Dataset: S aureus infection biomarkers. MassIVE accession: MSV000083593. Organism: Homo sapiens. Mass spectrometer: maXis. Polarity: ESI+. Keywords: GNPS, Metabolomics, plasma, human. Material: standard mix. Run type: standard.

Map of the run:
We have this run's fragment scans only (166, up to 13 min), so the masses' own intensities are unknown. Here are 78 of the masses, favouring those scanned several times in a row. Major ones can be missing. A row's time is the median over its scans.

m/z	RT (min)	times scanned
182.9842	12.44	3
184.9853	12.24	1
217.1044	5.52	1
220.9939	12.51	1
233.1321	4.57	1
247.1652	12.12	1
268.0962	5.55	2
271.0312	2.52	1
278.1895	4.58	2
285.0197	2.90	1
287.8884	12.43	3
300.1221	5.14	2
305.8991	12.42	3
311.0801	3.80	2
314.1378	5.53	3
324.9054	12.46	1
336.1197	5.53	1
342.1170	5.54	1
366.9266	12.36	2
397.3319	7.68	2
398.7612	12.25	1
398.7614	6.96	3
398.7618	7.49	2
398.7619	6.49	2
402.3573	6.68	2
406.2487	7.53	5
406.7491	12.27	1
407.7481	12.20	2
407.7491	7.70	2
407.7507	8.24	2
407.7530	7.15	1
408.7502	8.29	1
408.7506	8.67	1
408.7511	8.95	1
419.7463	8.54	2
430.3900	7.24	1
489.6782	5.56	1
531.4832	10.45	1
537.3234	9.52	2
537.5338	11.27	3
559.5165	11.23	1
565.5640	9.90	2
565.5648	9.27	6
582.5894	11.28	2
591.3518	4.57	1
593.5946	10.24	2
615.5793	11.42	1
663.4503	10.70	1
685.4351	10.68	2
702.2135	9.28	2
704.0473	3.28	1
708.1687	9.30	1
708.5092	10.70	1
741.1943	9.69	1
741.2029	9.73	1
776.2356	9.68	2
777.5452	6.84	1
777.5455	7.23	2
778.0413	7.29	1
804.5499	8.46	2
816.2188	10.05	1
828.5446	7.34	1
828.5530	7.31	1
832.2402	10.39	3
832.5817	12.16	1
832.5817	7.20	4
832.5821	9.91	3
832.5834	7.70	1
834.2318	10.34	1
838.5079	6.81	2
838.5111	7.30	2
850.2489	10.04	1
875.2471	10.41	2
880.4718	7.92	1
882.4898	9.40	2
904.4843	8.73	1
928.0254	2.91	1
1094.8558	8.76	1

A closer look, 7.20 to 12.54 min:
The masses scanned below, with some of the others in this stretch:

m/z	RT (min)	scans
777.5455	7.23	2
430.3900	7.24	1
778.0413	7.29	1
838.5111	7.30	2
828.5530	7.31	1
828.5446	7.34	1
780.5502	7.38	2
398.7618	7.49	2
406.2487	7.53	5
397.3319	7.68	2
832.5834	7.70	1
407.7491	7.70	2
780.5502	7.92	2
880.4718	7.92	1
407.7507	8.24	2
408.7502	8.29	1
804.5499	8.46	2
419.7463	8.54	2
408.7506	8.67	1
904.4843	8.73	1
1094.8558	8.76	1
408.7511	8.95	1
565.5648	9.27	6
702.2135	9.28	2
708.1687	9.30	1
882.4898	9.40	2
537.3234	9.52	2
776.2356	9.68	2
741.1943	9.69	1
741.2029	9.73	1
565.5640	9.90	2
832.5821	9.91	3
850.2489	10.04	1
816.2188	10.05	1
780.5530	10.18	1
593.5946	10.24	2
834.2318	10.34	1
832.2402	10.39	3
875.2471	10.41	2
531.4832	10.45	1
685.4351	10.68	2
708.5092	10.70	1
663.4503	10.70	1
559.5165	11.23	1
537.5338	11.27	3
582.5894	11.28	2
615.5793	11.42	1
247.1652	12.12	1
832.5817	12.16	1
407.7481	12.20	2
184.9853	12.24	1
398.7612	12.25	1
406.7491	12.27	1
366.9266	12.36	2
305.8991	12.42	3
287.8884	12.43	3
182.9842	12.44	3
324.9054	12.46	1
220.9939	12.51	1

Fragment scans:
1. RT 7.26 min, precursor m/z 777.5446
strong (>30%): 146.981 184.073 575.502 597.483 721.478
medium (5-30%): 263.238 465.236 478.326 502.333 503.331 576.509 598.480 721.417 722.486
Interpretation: Losses from the precursor: C4H8 to 721.478, C6H12O6 to 597.483.

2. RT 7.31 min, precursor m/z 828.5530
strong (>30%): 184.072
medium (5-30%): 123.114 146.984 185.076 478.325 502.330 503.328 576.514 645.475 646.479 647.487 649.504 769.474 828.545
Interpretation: Ion formula probably C46H80NNaO8P+. Likely class: Glycerophospholipids.
Fragment ions: m/z 146.984 C4H4O4P+; m/z 769.474 C43H71NaO8P+ loss of C3H9N; m/z 828.545 C46H80NNaO8P+ precursor

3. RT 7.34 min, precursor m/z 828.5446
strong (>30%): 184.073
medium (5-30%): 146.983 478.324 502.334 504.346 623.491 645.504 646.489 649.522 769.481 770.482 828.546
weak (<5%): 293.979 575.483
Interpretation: Likely the lipid PC 40:9 (C48H78NO8P, [M+H]+).
Fragment ions: m/z 146.983 C4H4O4P+; m/z 646.489 C39H69NO4P+ loss of C9H10O4; m/z 649.522 C43H69O4+ loss of C5H10NO4P; m/z 769.481 C45H70O8P+ loss of C3H9N; m/z 828.546 C48H79NO8P+ precursor

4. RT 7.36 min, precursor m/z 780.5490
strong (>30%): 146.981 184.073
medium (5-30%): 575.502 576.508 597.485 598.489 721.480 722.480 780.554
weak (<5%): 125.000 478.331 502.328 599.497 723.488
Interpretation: Ion formula probably C42H80NNaO8P+. Likely class: Glycerophospholipids.
Fragment ions: m/z 146.981 C2H5NaO4P+; m/z 721.480 C39H71NaO8P+ loss of C3H9N; m/z 723.488 C39H73NaO8P+ loss of C3H7N; m/z 780.554 C42H80NNaO8P+ precursor

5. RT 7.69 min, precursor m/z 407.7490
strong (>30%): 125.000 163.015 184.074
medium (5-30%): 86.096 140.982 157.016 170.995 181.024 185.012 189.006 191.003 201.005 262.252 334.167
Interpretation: Fragments with one fitting formula: 86.096 C5H12N+.

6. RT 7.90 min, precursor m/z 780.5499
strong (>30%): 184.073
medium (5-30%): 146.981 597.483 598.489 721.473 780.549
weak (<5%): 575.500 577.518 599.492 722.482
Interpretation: Ion formula probably C42H80NNaO8P+. Likely class: Glycerophospholipids.
Fragment ions: m/z 146.981 C2H5NaO4P+; m/z 721.473 C39H71NaO8P+ loss of C3H9N; m/z 780.549 C42H80NNaO8P+ precursor

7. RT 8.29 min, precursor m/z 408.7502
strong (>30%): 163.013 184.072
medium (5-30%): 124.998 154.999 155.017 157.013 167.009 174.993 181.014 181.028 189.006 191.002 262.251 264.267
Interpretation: Unknown.

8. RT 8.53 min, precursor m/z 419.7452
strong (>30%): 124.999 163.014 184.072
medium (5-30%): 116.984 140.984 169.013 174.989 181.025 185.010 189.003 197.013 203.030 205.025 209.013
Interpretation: Unknown.

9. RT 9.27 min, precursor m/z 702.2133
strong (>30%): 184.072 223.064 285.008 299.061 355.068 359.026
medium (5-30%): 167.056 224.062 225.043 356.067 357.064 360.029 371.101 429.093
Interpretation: Reads as siloxane background ion.

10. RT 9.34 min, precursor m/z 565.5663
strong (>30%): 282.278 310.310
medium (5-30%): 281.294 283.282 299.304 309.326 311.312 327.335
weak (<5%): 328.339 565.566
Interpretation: Likely N-[2-(hexadecanoylamino)ethyl]octadecanamide, CCCCCCCCCCCCCCCCCC(=O)NCCNC(=O)CCCCCCCCCCCCCCC or a close isomer (C36H72N2O2, [M+H]+).
Fragment ions: m/z 281.294 C18H37N2+; m/z 282.278 C18H36NO+; m/z 299.304 C18H39N2O+; m/z 309.326 C20H41N2+; m/z 310.310 C20H40NO+; m/z 327.335 C20H43N2O+; m/z 565.566 C36H73N2O2+ precursor

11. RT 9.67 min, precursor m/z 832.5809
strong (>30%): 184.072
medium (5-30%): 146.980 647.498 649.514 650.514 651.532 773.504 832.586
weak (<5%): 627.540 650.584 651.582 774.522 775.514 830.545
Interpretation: Ion formula probably C46H84NNaO8P+. Likely class: Glycerophospholipids.
Fragment ions: m/z 146.980 C2H5NaO4P+; m/z 773.504 C43H75NaO8P+ loss of C3H9N; m/z 832.586 C46H84NNaO8P+ precursor

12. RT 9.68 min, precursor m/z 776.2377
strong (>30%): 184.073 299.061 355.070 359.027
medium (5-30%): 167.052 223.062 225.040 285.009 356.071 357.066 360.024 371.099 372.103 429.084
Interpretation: Reads as siloxane background ion.

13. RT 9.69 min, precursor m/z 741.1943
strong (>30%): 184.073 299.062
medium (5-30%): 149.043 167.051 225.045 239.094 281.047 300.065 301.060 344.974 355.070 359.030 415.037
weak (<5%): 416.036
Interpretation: Reads as siloxane background ion.

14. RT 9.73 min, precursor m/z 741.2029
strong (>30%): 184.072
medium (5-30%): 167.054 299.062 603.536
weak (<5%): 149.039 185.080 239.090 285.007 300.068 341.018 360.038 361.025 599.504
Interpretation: Reads as siloxane background ion. A better scan would help confirm this.

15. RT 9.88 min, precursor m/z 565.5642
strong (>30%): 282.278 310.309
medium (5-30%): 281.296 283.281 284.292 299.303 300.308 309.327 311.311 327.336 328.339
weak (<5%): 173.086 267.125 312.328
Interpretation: Likely N-[2-(hexadecanoylamino)ethyl]octadecanamide, CCCCCCCCCCCCCCCCCC(=O)NCCNC(=O)CCCCCCCCCCCCCCC or a close isomer (C36H72N2O2, [M+H]+). Likely class: Fatty Acyls.
Fragment ions: m/z 281.296 C18H37N2+; m/z 282.278 C18H36NO+; m/z 284.292 C18H38NO+; m/z 299.303 C18H39N2O+; m/z 309.327 C20H41N2+; m/z 310.309 C20H40NO+; m/z 327.336 C20H43N2O+

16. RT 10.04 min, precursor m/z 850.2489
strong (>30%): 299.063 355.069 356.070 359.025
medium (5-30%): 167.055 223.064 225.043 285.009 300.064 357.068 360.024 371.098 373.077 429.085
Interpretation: Reads as siloxane background ion.

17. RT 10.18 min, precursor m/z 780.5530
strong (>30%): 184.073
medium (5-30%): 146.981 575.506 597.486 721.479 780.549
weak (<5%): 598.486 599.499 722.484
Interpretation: Ion formula probably C42H80NNaO8P+. Likely class: Glycerophospholipids.
Fragment ions: m/z 146.981 C2H5NaO4P+; m/z 575.506 C37H67O4+; m/z 721.479 C39H71NaO8P+ loss of C3H9N; m/z 780.549 C42H80NNaO8P+ precursor

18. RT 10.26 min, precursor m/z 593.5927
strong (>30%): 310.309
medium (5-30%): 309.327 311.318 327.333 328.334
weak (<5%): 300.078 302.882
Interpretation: Tentatively CCCCCCCCCCCCCCCCCC(=O)NCCNC(=O)CCCCCCCCCCCCCCCCC or a related isomer (C38H76N2O2, [M+H]+). Likely class: Fatty Acyls.
Structure candidates for C38H76N2O2 [M+H]+, most likely first: 44% CCCCCCCCCCCCCCCCCC(=O)NCCNC(=O)CCCCCCCCCCCCCCCCC; 56% not listed
Fragment ions: m/z 309.327 C20H41N2+; m/z 310.309 C20H40NO+; m/z 327.333 C20H43N2O+

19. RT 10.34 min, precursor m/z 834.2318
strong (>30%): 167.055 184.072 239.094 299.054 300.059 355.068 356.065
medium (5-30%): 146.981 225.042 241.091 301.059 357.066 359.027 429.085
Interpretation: Reads as siloxane background ion.

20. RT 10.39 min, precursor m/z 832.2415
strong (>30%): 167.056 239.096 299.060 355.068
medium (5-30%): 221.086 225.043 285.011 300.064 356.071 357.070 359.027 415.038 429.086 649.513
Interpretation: Reads as siloxane background ion.

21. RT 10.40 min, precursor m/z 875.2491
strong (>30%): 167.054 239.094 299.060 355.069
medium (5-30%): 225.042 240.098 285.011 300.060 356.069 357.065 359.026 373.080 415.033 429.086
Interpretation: Reads as siloxane background ion.

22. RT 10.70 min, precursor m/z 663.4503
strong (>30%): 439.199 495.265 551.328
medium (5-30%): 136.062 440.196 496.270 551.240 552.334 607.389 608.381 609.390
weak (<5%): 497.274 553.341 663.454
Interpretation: [M+H]+ of C42H63O4P, probably Tris(2,4-di-tert-butylphenyl)phosphate, CC(C)(C)c1ccc(OP(=O)(Oc2ccc(C(C)(C)C)cc2C(C)(C)C)Oc2ccc(C(C)(C)C)cc2C(C)(C)C)c(C(C)(C)C)c1. Likely class: Organic phosphoric acids and derivatives.
Structure candidates for C42H63O4P [M+H]+, most likely first: 83% Tris(2,4-di-tert-butylphenyl)phosphate, CC(C)(C)c1ccc(OP(=O)(Oc2ccc(C(C)(C)C)cc2C(C)(C)C)Oc2ccc(C(C)(C)C)cc2C(C)(C)C)c(C(C)(C)C)c1; 17% not listed
Fragment ions: m/z 439.199 C26H32O4P+; m/z 495.265 C30H40O4P+ loss of C12H24; m/z 551.328 C34H48O4P+ loss of C8H16; m/z 553.341 C34H50O4P+ loss of C8H14; m/z 607.389 C38H56O4P+ loss of C4H8; m/z 663.454 C42H64O4P+ precursor

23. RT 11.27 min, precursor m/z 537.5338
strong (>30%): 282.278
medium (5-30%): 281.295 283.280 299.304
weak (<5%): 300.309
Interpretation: Tentatively N-[2-(hexadecanoylamino)ethyl]hexadecanamide, CCCCCCCCCCCCCCCC(=O)NCCNC(=O)CCCCCCCCCCCCCCC or a related isomer (C34H68N2O2, [M+H]+).
Fragment ions: m/z 281.295 C18H37N2+; m/z 282.278 C18H36NO+; m/z 299.304 C18H39N2O+

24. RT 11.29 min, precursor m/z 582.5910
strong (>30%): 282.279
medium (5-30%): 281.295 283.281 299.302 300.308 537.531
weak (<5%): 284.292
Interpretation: Likely N-[2-(hexadecanoylamino)ethyl]octadecanamide, CCCCCCCCCCCCCCCCCC(=O)NCCNC(=O)CCCCCCCCCCCCCCC or a close isomer (C36H72N2O2, [M+NH4]+).
Fragment ions: m/z 281.295 C18H37N2+; m/z 282.279 C18H36NO+; m/z 299.302 C18H39N2O+; m/z 537.531 C34H69N2O2+ loss of C2H7N

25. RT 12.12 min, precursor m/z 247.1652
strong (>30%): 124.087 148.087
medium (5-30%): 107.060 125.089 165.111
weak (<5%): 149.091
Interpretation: Ion formula probably C12H19N6+.
Fragment ions: m/z 107.060 C6H7N2+ loss of C6H12N4; m/z 124.087 C6H10N3+ loss of C6H9N3; m/z 148.087 C8H10N3+ loss of C4H9N3; m/z 165.111 C8H13N4+ loss of C4H6N2

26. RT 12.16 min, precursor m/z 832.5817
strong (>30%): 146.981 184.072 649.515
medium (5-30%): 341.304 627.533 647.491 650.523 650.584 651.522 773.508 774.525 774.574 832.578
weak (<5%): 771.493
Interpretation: Ion formula probably C46H84NNaO8P+. Likely class: Glycerophospholipids.
Fragment ions: m/z 146.981 C2H5NaO4P+; m/z 341.304 C21H41O3+; m/z 773.508 C43H75NaO8P+ loss of C3H9N; m/z 832.578 C46H84NNaO8P+ precursor

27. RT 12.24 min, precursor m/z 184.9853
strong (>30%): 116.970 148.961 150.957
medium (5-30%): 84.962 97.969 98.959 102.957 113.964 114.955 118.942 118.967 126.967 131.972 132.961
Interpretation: Reads as inorganic or metal-containing ion.

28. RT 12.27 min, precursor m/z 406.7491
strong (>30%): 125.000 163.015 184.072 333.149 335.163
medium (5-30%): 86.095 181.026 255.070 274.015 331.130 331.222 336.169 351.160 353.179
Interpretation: Fragments with one fitting formula: 86.095 C5H12N+.

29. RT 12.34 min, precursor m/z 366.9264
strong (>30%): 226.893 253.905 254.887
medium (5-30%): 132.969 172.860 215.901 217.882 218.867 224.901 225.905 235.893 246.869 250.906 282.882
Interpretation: Reads as inorganic or metal-containing ion.

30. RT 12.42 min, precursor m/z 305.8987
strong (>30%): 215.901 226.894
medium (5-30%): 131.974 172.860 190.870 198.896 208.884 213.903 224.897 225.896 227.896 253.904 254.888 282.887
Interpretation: Reads as inorganic or metal-containing ion.

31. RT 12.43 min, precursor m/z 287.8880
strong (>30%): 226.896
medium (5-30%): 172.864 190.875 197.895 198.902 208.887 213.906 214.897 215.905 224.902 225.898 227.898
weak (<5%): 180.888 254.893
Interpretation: Reads as inorganic or metal-containing ion.

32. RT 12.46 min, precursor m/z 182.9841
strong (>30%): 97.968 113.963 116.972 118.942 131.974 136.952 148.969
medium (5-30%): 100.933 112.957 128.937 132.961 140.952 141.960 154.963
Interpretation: Reads as inorganic or metal-containing ion.

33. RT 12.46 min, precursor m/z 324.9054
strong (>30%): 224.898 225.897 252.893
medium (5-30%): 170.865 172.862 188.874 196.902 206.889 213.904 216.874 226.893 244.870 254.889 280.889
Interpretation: Reads as inorganic or metal-containing ion.

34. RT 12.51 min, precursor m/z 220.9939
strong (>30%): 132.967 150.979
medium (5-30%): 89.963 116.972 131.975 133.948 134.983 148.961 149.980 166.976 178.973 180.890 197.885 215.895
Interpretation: Reads as inorganic or metal-containing ion.

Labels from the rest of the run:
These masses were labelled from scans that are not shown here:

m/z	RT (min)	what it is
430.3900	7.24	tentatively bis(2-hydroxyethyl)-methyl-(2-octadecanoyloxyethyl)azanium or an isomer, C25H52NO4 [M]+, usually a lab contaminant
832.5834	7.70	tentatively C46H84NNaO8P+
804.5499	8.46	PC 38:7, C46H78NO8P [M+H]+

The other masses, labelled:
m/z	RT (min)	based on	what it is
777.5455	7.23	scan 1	not assigned
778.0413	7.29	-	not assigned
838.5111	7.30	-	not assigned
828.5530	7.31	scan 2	tentatively C46H80NNaO8P+
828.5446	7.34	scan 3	likely PC 40:9, C48H78NO8P [M+H]+
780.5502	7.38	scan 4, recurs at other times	tentatively C42H80NNaO8P+ (perhaps background, or a peak's tail)
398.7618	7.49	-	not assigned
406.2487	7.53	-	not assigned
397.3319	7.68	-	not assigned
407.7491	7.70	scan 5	not assigned
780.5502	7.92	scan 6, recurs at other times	tentatively C42H80NNaO8P+ (perhaps background, or a peak's tail)
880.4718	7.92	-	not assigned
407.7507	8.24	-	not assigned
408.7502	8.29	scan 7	not assigned
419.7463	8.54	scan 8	not assigned
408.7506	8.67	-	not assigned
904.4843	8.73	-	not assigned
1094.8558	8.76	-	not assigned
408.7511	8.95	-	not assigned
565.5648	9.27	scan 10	likely N-[2-(hexadecanoylamino)ethyl]octadecanamide or an isomer, C36H72N2O2 [M+H]+, usually a lab contaminant
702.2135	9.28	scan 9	probably a siloxane background ion
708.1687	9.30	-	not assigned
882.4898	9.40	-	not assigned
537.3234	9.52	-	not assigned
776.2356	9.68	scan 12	probably a siloxane background ion
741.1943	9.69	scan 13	probably a siloxane background ion
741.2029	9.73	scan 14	probably a siloxane background ion
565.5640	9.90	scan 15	likely N-[2-(hexadecanoylamino)ethyl]octadecanamide or an isomer, C36H72N2O2 [M+H]+, usually a lab contaminant
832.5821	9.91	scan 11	tentatively C46H84NNaO8P+
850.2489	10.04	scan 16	probably a siloxane background ion
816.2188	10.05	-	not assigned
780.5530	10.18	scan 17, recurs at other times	tentatively C42H80NNaO8P+ (perhaps background, or a peak's tail)
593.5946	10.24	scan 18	tentatively CCCCCCCCCCCCCCCCCC(=O)NCCNC(=O)CCCCCCCCCCCCCCCCC or an isomer, C38H76N2O2 [M+H]+, usually a lab contaminant
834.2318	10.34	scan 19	probably a siloxane background ion
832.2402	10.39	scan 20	probably a siloxane background ion
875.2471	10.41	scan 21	probably a siloxane background ion
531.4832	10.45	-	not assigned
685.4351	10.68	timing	probably [M+Na]+ of the molecule that gives 663.4503 (likely Tris(2,4-di-tert-butylphenyl)phosphate), usually a lab contaminant
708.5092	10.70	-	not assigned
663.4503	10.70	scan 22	likely Tris(2,4-di-tert-butylphenyl)phosphate, C42H63O4P [M+H]+, usually a lab contaminant
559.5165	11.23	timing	probably [M+Na]+ of the molecule that gives 537.5338 (tentatively N-[2-(hexadecanoylamino)ethyl]hexadecanamide or an isomer), usually a lab contaminant
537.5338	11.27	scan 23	tentatively N-[2-(hexadecanoylamino)ethyl]hexadecanamide or an isomer, C34H68N2O2 [M+H]+, usually a lab contaminant
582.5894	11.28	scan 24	likely N-[2-(hexadecanoylamino)ethyl]octadecanamide or an isomer, C36H72N2O2 [M+NH4]+, usually a lab contaminant
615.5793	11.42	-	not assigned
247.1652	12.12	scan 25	tentatively C12H19N6+
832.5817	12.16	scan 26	tentatively C46H84NNaO8P+
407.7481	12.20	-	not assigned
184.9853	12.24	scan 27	probably an inorganic or metal-containing ion
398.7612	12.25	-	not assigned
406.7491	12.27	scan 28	not assigned
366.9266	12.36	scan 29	probably an inorganic or metal-containing ion
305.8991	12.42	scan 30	probably an inorganic or metal-containing ion
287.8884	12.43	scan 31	probably an inorganic or metal-containing ion
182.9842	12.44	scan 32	probably an inorganic or metal-containing ion
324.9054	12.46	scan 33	probably an inorganic or metal-containing ion
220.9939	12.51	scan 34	probably an inorganic or metal-containing ion

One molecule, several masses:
- At 10.70 min, 2 masses probably come from one molecule, likely Tris(2,4-di-tert-butylphenyl)phosphate (C42H63O4P), usually a lab contaminant: 663.4503 [M+H]+ and 685.4351 [M+Na]+.
- At 11.27 min, 2 masses probably come from one molecule, tentatively N-[2-(hexadecanoylamino)ethyl]hexadecanamide or an isomer (C34H68N2O2), usually a lab contaminant: 537.5338 [M+H]+ and 559.5165 [M+Na]+.